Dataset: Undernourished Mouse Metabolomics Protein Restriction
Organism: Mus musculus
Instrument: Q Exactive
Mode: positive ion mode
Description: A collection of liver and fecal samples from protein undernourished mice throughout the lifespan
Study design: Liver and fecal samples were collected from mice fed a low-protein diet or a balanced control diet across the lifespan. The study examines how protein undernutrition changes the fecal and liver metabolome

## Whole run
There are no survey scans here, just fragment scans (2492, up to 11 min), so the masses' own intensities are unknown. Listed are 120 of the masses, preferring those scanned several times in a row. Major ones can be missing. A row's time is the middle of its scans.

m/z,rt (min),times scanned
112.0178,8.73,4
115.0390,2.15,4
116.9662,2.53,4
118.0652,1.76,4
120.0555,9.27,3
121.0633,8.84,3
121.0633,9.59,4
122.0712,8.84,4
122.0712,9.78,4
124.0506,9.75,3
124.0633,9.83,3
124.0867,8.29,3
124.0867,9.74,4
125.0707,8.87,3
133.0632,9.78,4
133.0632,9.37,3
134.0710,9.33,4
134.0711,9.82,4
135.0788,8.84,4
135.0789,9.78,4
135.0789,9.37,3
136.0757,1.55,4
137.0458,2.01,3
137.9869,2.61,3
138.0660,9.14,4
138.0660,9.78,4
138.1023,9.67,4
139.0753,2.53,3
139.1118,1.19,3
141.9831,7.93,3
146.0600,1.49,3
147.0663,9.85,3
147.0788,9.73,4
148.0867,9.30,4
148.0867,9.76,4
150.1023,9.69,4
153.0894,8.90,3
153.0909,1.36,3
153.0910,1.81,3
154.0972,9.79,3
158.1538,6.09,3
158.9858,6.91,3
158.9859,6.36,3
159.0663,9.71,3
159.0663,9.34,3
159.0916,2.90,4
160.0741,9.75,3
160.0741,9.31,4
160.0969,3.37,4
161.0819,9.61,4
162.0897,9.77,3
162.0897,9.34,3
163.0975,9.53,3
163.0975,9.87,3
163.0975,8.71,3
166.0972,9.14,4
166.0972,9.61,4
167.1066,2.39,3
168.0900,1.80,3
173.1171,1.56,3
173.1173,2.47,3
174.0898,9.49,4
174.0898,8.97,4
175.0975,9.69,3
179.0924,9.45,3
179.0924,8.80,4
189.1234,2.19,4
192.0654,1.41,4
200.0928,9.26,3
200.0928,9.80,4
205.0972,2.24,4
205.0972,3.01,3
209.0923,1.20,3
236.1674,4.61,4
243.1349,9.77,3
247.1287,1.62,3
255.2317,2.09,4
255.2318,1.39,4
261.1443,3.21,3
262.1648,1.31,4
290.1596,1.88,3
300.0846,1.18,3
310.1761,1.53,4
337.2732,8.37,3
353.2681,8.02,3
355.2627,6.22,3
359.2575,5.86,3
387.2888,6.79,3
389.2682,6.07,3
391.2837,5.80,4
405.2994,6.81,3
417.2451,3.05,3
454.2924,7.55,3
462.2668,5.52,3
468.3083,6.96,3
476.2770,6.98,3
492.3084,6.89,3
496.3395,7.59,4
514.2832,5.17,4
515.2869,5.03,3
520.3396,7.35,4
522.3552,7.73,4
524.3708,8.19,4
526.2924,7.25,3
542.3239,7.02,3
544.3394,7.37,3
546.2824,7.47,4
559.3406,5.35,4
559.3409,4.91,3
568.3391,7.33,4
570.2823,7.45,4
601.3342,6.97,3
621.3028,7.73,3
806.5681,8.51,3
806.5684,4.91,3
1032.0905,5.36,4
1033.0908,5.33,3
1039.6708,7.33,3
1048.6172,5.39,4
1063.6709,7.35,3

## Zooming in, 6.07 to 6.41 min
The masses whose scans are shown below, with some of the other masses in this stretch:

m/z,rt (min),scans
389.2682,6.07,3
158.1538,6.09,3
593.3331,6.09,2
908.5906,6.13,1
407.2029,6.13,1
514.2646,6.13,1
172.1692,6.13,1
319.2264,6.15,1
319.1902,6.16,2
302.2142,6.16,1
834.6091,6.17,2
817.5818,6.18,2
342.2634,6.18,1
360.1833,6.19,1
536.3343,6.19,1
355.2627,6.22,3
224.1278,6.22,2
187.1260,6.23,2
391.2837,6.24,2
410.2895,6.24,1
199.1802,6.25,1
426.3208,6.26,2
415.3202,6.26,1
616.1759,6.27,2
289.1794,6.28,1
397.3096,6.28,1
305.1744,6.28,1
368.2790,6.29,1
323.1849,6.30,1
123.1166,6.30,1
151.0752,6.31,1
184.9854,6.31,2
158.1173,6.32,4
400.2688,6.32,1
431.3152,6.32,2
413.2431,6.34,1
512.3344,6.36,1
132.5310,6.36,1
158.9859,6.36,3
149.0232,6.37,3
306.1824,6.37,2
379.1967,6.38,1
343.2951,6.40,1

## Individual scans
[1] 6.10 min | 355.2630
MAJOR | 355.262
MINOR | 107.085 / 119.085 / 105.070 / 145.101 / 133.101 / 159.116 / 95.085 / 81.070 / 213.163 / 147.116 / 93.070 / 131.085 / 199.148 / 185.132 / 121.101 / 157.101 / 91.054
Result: Composition C24H35O2+; not identified further. Likely class: Steroids and steroid derivatives.
Peaks:
- 81.070 C6H9+
- 91.054 C7H7+
- 93.070 C7H9+
- 95.085 C7H11+
- 105.070 C8H9+
- 107.085 C8H11+
- 119.085 C9H11+
- 121.101 C9H13+
- 131.085 C10H11+
- 133.101 C10H13+
- 145.101 C11H13+
- 147.116 C11H15+
- 157.101 C12H13+
- 159.116 C12H15+
- 185.132 C14H17+
- 199.148 C15H19+
- 213.163 C16H21+
- 355.262 C24H35O2+ precursor

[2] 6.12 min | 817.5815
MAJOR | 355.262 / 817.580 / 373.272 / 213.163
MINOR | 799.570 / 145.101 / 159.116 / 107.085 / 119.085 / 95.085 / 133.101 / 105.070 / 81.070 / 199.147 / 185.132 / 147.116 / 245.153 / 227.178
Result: Composition C48H81O10+; not identified further. Likely class: Steroids and steroid derivatives.
Peaks:
- 81.070 C6H9+
- 95.085 C7H11+
- 105.070 C8H9+
- 107.085 C8H11+
- 119.085 C9H11+
- 133.101 C10H13+
- 145.101 C11H13+
- 147.116 C11H15+
- 159.116 C12H15+
- 185.132 C14H17+
- 199.147 C15H19+
- 213.163 C16H21+
- 227.178 C17H23+
- 245.153 C16H21O2+
- 355.262 C24H35O2+
- 373.272 C24H37O3+
- 799.570 C48H79O9+
- 817.580 C48H81O10+ precursor

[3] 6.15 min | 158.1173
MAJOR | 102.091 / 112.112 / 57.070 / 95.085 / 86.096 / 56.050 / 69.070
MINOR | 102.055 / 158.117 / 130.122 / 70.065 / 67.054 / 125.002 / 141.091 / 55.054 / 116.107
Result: Ion C8H16NO2+, likely [M+H]+ of C8H15NO2; structure open.
Peaks:
- 56.050 C3H6N+
- 57.070 C4H9+
- 69.070 C5H9+
- 70.065 C4H8N+
- 86.096 C5H12N+
- 95.085 C7H11+
- 102.055 C4H8NO2+
- 102.091 C5H12NO+
- 112.112 C7H14N+
- 130.122 C7H16NO+
- 158.117 C8H16NO2+ precursor

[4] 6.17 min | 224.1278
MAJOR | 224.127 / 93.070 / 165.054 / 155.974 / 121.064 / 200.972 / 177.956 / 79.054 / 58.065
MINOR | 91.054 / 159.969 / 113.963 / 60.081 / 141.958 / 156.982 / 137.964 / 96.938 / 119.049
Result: Composition C12H18NO3+; not identified further.
Peaks:
- 58.065 C3H8N+
- 60.081 C3H10N+
- 79.054 C6H7+
- 91.054 C7H7+
- 93.070 C7H9+
- 119.049 C8H7O+
- 121.064 C8H9O+
- 165.054 C9H9O3+
- 224.127 C12H18NO3+ precursor

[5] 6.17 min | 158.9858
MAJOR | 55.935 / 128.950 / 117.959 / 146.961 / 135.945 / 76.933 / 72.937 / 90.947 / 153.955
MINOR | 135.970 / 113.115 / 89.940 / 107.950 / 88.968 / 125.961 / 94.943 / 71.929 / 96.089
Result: Reads as inorganic or metal-containing ion.

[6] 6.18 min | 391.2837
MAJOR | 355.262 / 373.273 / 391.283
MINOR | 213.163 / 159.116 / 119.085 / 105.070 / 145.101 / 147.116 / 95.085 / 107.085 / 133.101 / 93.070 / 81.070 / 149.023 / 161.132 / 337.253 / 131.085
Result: [M+H-H2O]+ of cholic acid (C24H40O5); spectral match. CC(CCC(=O)O)C1CCC2C3C(O)CC4CC(O)CCC4(C)C3CC(O)C12C. Class: Steroids and steroid derivatives.
Peaks:
- 81.070 C6H9+
- 93.070 C7H9+
- 95.085 C7H11+
- 105.070 C8H9+
- 107.085 C8H11+
- 119.085 C9H11+
- 131.085 C10H11+
- 133.101 C10H13+
- 145.101 C11H13+
- 147.116 C11H15+
- 159.116 C12H15+
- 161.132 C12H17+
- 213.163 C16H21+
- 355.262 C24H35O2+
- 373.273 C24H37O3+
- 391.283 C24H39O4+ precursor

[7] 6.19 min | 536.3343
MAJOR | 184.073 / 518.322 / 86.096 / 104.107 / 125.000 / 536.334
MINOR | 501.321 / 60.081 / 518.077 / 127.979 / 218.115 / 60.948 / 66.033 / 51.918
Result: Tentatively the lipid LPC 18:2;O (C26H50NO8P, [M+H]+).
Peaks:
- 60.081 C3H10N+
- 86.096 C5H12N+
- 104.107 C5H14NO+
- 125.000 C2H6O4P+
- 184.073 C5H15NO4P+
- 518.322 C26H49NO7P+
- 536.334 C26H51NO8P+ precursor

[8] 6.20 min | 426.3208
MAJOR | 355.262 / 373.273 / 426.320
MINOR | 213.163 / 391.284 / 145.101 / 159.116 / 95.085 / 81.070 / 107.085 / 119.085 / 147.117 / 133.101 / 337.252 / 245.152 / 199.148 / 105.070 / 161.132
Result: Appears at about the same time as scan 6, and together they fit one molecule, C24H40O5, as [M+H-H2O]+ there and [M+NH4]+ here. Level 2: cholic acid | C24H40O5 | [M+NH4]+ | C1CC(C(C)CCC(=O)O)C2(C)C(O)CC3C(C(O)CC4CC(O)CCC43C)C12. Belongs to Lipids and lipid-like molecules > Steroids and steroid derivatives.
Peaks:
- 81.070 C6H9+
- 95.085 C7H11+
- 105.070 C8H9+
- 107.085 C8H11+
- 119.085 C9H11+
- 133.101 C10H13+
- 145.101 C11H13+
- 147.117 C11H15+
- 159.116 C12H15+
- 161.132 C12H17+
- 199.148 C15H19+
- 213.163 C16H21+
- 337.252 C24H33O+
- 355.262 C24H35O2+
- 373.273 C24H37O3+
- 426.320 C24H44NO5+ precursor

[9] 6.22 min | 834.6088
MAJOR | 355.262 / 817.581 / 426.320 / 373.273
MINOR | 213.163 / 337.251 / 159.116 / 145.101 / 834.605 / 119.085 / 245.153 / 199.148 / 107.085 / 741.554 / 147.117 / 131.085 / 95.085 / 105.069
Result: Appears at about the same time as scan 6, and the two masses fit one molecule, C24H40O5, as [M+H-H2O]+ there and [2M+NH4]+ here. [2M+NH4]+ of C24H40O5; best candidate, uncertain: cholic acid, CC(CCC(=O)O)C1CCC2C3C(O)CC4CC(O)CCC4(C)C3CC(O)C12C. Likely class: Steroids and steroid derivatives. This ion alone may not settle the call.
Peaks:
- 107.085 C8H11+
- 119.085 C9H11+
- 145.101 C11H13+
- 147.117 C11H15+
- 159.116 C12H15+
- 199.148 C15H19+
- 213.163 C16H21+
- 245.153 C16H21O2+
- 337.251 C24H33O+
- 355.262 C24H35O2+
- 373.273 C24H37O3+
- 426.320 C24H44NO5+
- 817.581 C48H81O10+
- 834.605 C48H84NO10+ precursor

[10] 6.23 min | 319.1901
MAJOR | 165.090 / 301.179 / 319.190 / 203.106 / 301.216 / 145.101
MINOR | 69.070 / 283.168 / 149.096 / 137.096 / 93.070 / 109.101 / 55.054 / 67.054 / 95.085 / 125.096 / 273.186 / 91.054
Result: Composition C19H27O4+; not identified further.
Peaks:
- 55.054 C4H7+
- 67.054 C5H7+
- 69.070 C5H9+
- 91.054 C7H7+
- 93.070 C7H9+
- 95.085 C7H11+
- 109.101 C8H13+
- 125.096 C8H13O+
- 137.096 C9H13O+
- 145.101 C11H13+
- 149.096 C10H13O+
- 165.090 C10H13O2+
- 203.106 C13H15O2+
- 283.168 C19H23O2+
- 301.179 C19H25O3+
- 319.190 C19H27O4+ precursor

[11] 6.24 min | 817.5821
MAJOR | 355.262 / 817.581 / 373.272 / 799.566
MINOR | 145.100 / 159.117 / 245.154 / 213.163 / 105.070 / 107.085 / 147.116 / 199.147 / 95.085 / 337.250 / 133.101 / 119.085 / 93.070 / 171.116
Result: Elutes with scan 6, and together they fit one molecule, C24H40O5, as [M+H-H2O]+ there and [2M+H]+ here. So this ion is probably C48H81O10+.
Peaks:
- 93.070 C7H9+
- 95.085 C7H11+
- 105.070 C8H9+
- 107.085 C8H11+
- 119.085 C9H11+
- 133.101 C10H13+
- 145.100 C11H13+
- 147.116 C11H15+
- 159.117 C12H15+
- 171.116 C13H15+
- 199.147 C15H19+
- 213.163 C16H21+
- 245.154 C16H21O2+
- 355.262 C24H35O2+
- 373.272 C24H37O3+
- 817.581 C48H81O10+ precursor

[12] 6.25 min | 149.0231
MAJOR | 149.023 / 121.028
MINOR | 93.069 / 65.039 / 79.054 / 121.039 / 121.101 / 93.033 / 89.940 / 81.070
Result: Composition C8H5O3+; not identified further.
Peaks:
- 65.039 C5H5+
- 93.033 C6H5O+
- 121.028 C7H5O2+
- 149.023 C8H5O3+ precursor

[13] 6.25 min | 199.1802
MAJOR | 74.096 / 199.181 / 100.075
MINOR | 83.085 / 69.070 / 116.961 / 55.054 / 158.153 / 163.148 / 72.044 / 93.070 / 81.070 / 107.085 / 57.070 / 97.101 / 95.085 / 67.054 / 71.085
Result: Ion C11H23N2O+, likely [M+H]+ of C11H22N2O; structure open. Likely class: Organic carbonic acids and derivatives.
Possible structures for C11H22N2O [M+H]+ (probability):
- 3-cyclohexyl-1,1-diethylurea, CCN(CC)C(=O)NC1CCCCC1: 0.32
- not listed: 0.68
Peaks:
- 55.054 C4H7+
- 57.070 C4H9+
- 67.054 C5H7+
- 69.070 C5H9+
- 71.085 C5H11+
- 72.044 C3H6NO+
- 74.096 C4H12N+
- 81.070 C6H9+
- 83.085 C6H11+
- 93.070 C7H9+
- 95.085 C7H11+
- 97.101 C7H13+
- 100.075 C5H10NO+
- 107.085 C8H11+
- 158.153 C9H20NO+
- 199.181 C11H23N2O+ precursor

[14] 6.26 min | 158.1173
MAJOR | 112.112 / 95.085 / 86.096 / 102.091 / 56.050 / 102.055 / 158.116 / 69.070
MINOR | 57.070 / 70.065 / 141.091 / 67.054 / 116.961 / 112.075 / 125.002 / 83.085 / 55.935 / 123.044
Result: Composition C8H16NO2+; not identified further.
Possible structures for C8H15NO2 [M+H]+ (probability):
- 2-aminooct-4-enoic acid, CCCC=CCC(N)C(=O)O: 0.13
- 2-amino-6-methylhept-5-enoic acid, CC(C)=CCCC(N)C(=O)O: 0.03
- not listed: 0.84
Peaks:
- 56.050 C3H6N+
- 57.070 C4H9+
- 67.054 C5H7+
- 69.070 C5H9+
- 70.065 C4H8N+
- 83.085 C6H11+
- 86.096 C5H12N+
- 95.085 C7H11+
- 102.055 C4H8NO2+
- 102.091 C5H12NO+
- 112.075 C6H10NO+
- 112.112 C7H14N+
- 141.091 C8H13O2+
- 158.116 C8H16NO2+ precursor

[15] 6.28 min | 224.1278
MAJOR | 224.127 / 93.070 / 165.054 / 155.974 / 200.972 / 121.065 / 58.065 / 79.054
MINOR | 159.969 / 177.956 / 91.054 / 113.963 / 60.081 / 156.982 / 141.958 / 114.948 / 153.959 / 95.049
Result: Composition C12H18NO3+; not identified further.
Peaks:
- 58.065 C3H8N+
- 60.081 C3H10N+
- 79.054 C6H7+
- 91.054 C7H7+
- 93.070 C7H9+
- 95.049 C6H7O+
- 121.065 C8H9O+
- 165.054 C9H9O3+
- 224.127 C12H18NO3+ precursor

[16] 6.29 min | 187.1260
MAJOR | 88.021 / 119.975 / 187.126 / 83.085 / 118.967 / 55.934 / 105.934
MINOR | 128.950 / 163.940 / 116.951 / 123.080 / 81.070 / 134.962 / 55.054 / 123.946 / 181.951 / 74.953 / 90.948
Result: [M+H]+ of C9H18N2S; best candidate, uncertain: 3-cyclohexyl-1,1-dimethylthiourea, CN(C)C(=S)NC1CCCCC1.

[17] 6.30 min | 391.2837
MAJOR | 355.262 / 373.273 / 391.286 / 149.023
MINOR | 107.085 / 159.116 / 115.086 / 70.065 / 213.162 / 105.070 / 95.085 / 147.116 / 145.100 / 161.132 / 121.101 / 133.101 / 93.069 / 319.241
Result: Formula only (level 4): ion C24H39O4+; adduct uncertain.
Peaks:
- 93.069 C7H9+
- 95.085 C7H11+
- 105.070 C8H9+
- 107.085 C8H11+
- 121.101 C9H13+
- 133.101 C10H13+
- 145.100 C11H13+
- 147.116 C11H15+
- 149.023 C8H5O3+
- 159.116 C12H15+
- 161.132 C12H17+
- 213.162 C16H21+
- 319.241 C24H31+
- 355.262 C24H35O2+
- 373.273 C24H37O3+
- 391.286 C24H39O4+ precursor

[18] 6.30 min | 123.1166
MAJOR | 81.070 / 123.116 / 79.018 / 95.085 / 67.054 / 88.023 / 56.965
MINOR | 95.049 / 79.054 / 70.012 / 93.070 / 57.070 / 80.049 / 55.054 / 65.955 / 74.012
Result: Composition C9H15+; not identified further. A better scan would help confirm this.
Peaks:
- 57.070 C4H9+
- 67.054 C5H7+
- 79.054 C6H7+
- 81.070 C6H9+
- 93.070 C7H9+
- 95.085 C7H11+
- 123.116 C9H15+ precursor

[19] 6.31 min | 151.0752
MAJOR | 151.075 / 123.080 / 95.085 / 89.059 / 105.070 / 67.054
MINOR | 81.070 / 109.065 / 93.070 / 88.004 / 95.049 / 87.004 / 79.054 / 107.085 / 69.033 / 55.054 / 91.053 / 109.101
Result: Composition C9H11O2+; not identified further.
Peaks:
- 55.054 C4H7+
- 67.054 C5H7+
- 69.033 C4H5O+
- 79.054 C6H7+
- 81.070 C6H9+
- 91.053 C7H7+
- 93.070 C7H9+
- 95.049 C6H7O+
- 95.085 C7H11+
- 105.070 C8H9+
- 107.085 C8H11+
- 109.065 C7H9O+
- 123.080 C8H11O+
- 151.075 C9H11O2+ precursor

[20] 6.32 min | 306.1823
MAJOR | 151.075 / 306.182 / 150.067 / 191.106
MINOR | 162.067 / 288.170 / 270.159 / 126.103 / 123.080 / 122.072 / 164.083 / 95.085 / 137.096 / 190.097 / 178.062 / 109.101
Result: Mass differences fit H2O to 288.170. Fragments with one fitting formula: 123.080 C8H11O+. Formula candidates: C14H29NO4P+ 0.09.

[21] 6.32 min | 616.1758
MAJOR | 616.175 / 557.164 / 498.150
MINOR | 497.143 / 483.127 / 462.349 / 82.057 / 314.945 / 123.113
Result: Formula candidates: C28H30N3O13+ 0.11.

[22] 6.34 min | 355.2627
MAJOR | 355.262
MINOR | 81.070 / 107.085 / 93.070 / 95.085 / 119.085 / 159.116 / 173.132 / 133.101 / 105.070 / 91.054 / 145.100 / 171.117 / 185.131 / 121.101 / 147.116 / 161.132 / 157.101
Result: Composition C24H35O2+; not identified further. Likely class: Steroids and steroid derivatives.
Possible structures for C24H38O4 [M+H-2H2O]+ (probability):
- Apocholic acid, CC(CCC(=O)O)C1CCC2=C3CCC4CC(O)CCC4(C)C3CC(O)C21C: 0.16
- CC(CCC(=O)O)C1CCC2C3C(O)CC4CCC=CC4(C)C3CC(O)C12C: 0.11
- not listed: 0.73
Peaks:
- 81.070 C6H9+
- 91.054 C7H7+
- 93.070 C7H9+
- 95.085 C7H11+
- 105.070 C8H9+
- 107.085 C8H11+
- 119.085 C9H11+
- 121.101 C9H13+
- 133.101 C10H13+
- 145.100 C11H13+
- 147.116 C11H15+
- 157.101 C12H13+
- 159.116 C12H15+
- 161.132 C12H17+
- 171.117 C13H15+
- 173.132 C13H17+
- 185.131 C14H17+
- 355.262 C24H35O2+ precursor

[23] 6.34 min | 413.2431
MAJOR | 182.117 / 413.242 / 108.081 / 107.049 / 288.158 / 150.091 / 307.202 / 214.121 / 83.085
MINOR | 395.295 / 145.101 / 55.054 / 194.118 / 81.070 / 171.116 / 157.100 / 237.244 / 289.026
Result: Ion C24H33N2O4+, likely [M+H]+ of C24H32N2O4; structure open.
Peaks:
- 55.054 C4H7+
- 81.070 C6H9+
- 83.085 C6H11+
- 107.049 C7H7O+
- 108.081 C7H10N+
- 145.101 C11H13+
- 150.091 C9H12NO+
- 157.100 C12H13+
- 171.116 C13H15+
- 182.117 C10H16NO2+
- 194.118 C11H16NO2+
- 214.121 C14H16NO+
- 288.158 C17H22NO3+
- 307.202 C17H27N2O3+
- 413.242 C24H33N2O4+ precursor

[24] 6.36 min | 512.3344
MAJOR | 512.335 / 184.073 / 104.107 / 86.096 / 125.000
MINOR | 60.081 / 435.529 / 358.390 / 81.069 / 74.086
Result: Tentatively the lipid LPC 16:0;O (C24H50NO8P, [M+H]+).
Peaks:
- 60.081 C3H10N+
- 81.069 C6H9+
- 86.096 C5H12N+
- 104.107 C5H14NO+
- 125.000 C2H6O4P+
- 184.073 C5H15NO4P+
- 512.335 C24H51NO8P+ precursor

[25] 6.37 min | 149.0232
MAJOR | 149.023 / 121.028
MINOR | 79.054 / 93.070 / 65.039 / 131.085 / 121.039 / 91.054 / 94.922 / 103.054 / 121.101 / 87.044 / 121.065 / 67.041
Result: Composition C8H5O3+; not identified further.

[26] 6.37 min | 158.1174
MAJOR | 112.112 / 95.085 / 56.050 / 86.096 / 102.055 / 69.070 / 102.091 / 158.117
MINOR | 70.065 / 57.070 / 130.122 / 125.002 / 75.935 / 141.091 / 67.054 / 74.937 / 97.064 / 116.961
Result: Composition C8H16NO2+; not identified further.
Possible structures for C8H15NO2 [M+H]+ (probability):
- 2-aminooct-4-enoic acid, CCCC=CCC(N)C(=O)O: 0.12
- 2-amino-6-methylhept-5-enoic acid, CC(C)=CCCC(N)C(=O)O: 0.03
- not listed: 0.85
Peaks:
- 56.050 C3H6N+
- 57.070 C4H9+
- 67.054 C5H7+
- 69.070 C5H9+
- 70.065 C4H8N+
- 86.096 C5H12N+
- 95.085 C7H11+
- 102.055 C4H8NO2+
- 102.091 C5H12NO+
- 112.112 C7H14N+
- 130.122 C7H16NO+
- 141.091 C8H13O2+
- 158.117 C8H16NO2+ precursor

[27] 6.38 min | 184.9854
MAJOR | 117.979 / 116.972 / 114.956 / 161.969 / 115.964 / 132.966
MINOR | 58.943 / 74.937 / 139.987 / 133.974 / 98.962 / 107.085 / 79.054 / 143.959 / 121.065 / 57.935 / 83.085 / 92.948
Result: Reads as inorganic or metal-containing ion.

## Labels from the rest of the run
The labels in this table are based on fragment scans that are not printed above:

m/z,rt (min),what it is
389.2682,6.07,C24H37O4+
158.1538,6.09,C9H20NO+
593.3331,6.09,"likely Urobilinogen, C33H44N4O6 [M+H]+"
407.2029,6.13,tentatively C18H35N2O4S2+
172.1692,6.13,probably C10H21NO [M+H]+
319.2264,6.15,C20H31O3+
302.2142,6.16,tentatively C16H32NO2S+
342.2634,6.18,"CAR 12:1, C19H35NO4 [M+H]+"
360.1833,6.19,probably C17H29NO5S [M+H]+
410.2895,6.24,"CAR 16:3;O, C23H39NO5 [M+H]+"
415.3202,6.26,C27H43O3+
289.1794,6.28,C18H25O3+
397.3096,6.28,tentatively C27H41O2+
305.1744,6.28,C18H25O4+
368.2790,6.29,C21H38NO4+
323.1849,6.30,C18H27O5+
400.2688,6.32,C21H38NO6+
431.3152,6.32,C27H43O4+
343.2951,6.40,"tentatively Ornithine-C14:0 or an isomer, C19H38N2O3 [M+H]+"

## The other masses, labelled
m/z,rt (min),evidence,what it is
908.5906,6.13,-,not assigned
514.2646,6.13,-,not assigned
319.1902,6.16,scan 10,C19H27O4+
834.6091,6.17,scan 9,"tentatively cholic acid, C24H40O5 [2M+NH4]+"
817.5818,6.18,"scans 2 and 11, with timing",probably [2M+H]+ of the molecule that gives 426.3208 (putatively cholic acid)
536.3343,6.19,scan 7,"tentatively LPC 18:2;O, C26H50NO8P [M+H]+"
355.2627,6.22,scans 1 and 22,C24H35O2+
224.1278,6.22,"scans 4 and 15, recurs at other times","C12H18NO3+ (perhaps background, or a peak's tail)"
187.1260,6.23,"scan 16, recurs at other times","tentatively 3-cyclohexyl-1,1-dimethylthiourea, C9H18N2S [M+H]+ (perhaps background, or a peak's tail)"
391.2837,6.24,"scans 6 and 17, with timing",probably [M+H-H2O]+ of the molecule that gives 426.3208 (putatively cholic acid)
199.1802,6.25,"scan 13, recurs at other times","probably C11H22N2O [M+H]+ (perhaps background, or a peak's tail)"
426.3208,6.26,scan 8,"putatively cholic acid, C24H40O5 [M+NH4]+"
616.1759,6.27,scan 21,not assigned
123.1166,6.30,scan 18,probably C9H15+
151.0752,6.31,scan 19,C9H11O2+
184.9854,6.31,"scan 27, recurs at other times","probably an inorganic or metal-containing ion (perhaps background, or a peak's tail)"
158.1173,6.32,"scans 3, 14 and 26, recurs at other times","probably C8H15NO2 [M+H]+ (perhaps background, or a peak's tail)"
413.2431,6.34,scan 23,probably C24H32N2O4 [M+H]+
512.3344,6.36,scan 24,"tentatively LPC 16:0;O, C24H50NO8P [M+H]+"
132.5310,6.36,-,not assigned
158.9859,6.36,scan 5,probably an inorganic or metal-containing ion
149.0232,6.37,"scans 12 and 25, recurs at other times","C8H5O3+ (perhaps background, or a peak's tail)"
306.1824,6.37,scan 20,not assigned
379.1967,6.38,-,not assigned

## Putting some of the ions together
- At 6.26 min, 3 masses probably come from one molecule, putatively cholic acid (C24H40O5): 426.3208 [M+NH4]+, 391.2837 [M+H-H2O]+ and 817.5818 [2M+H]+.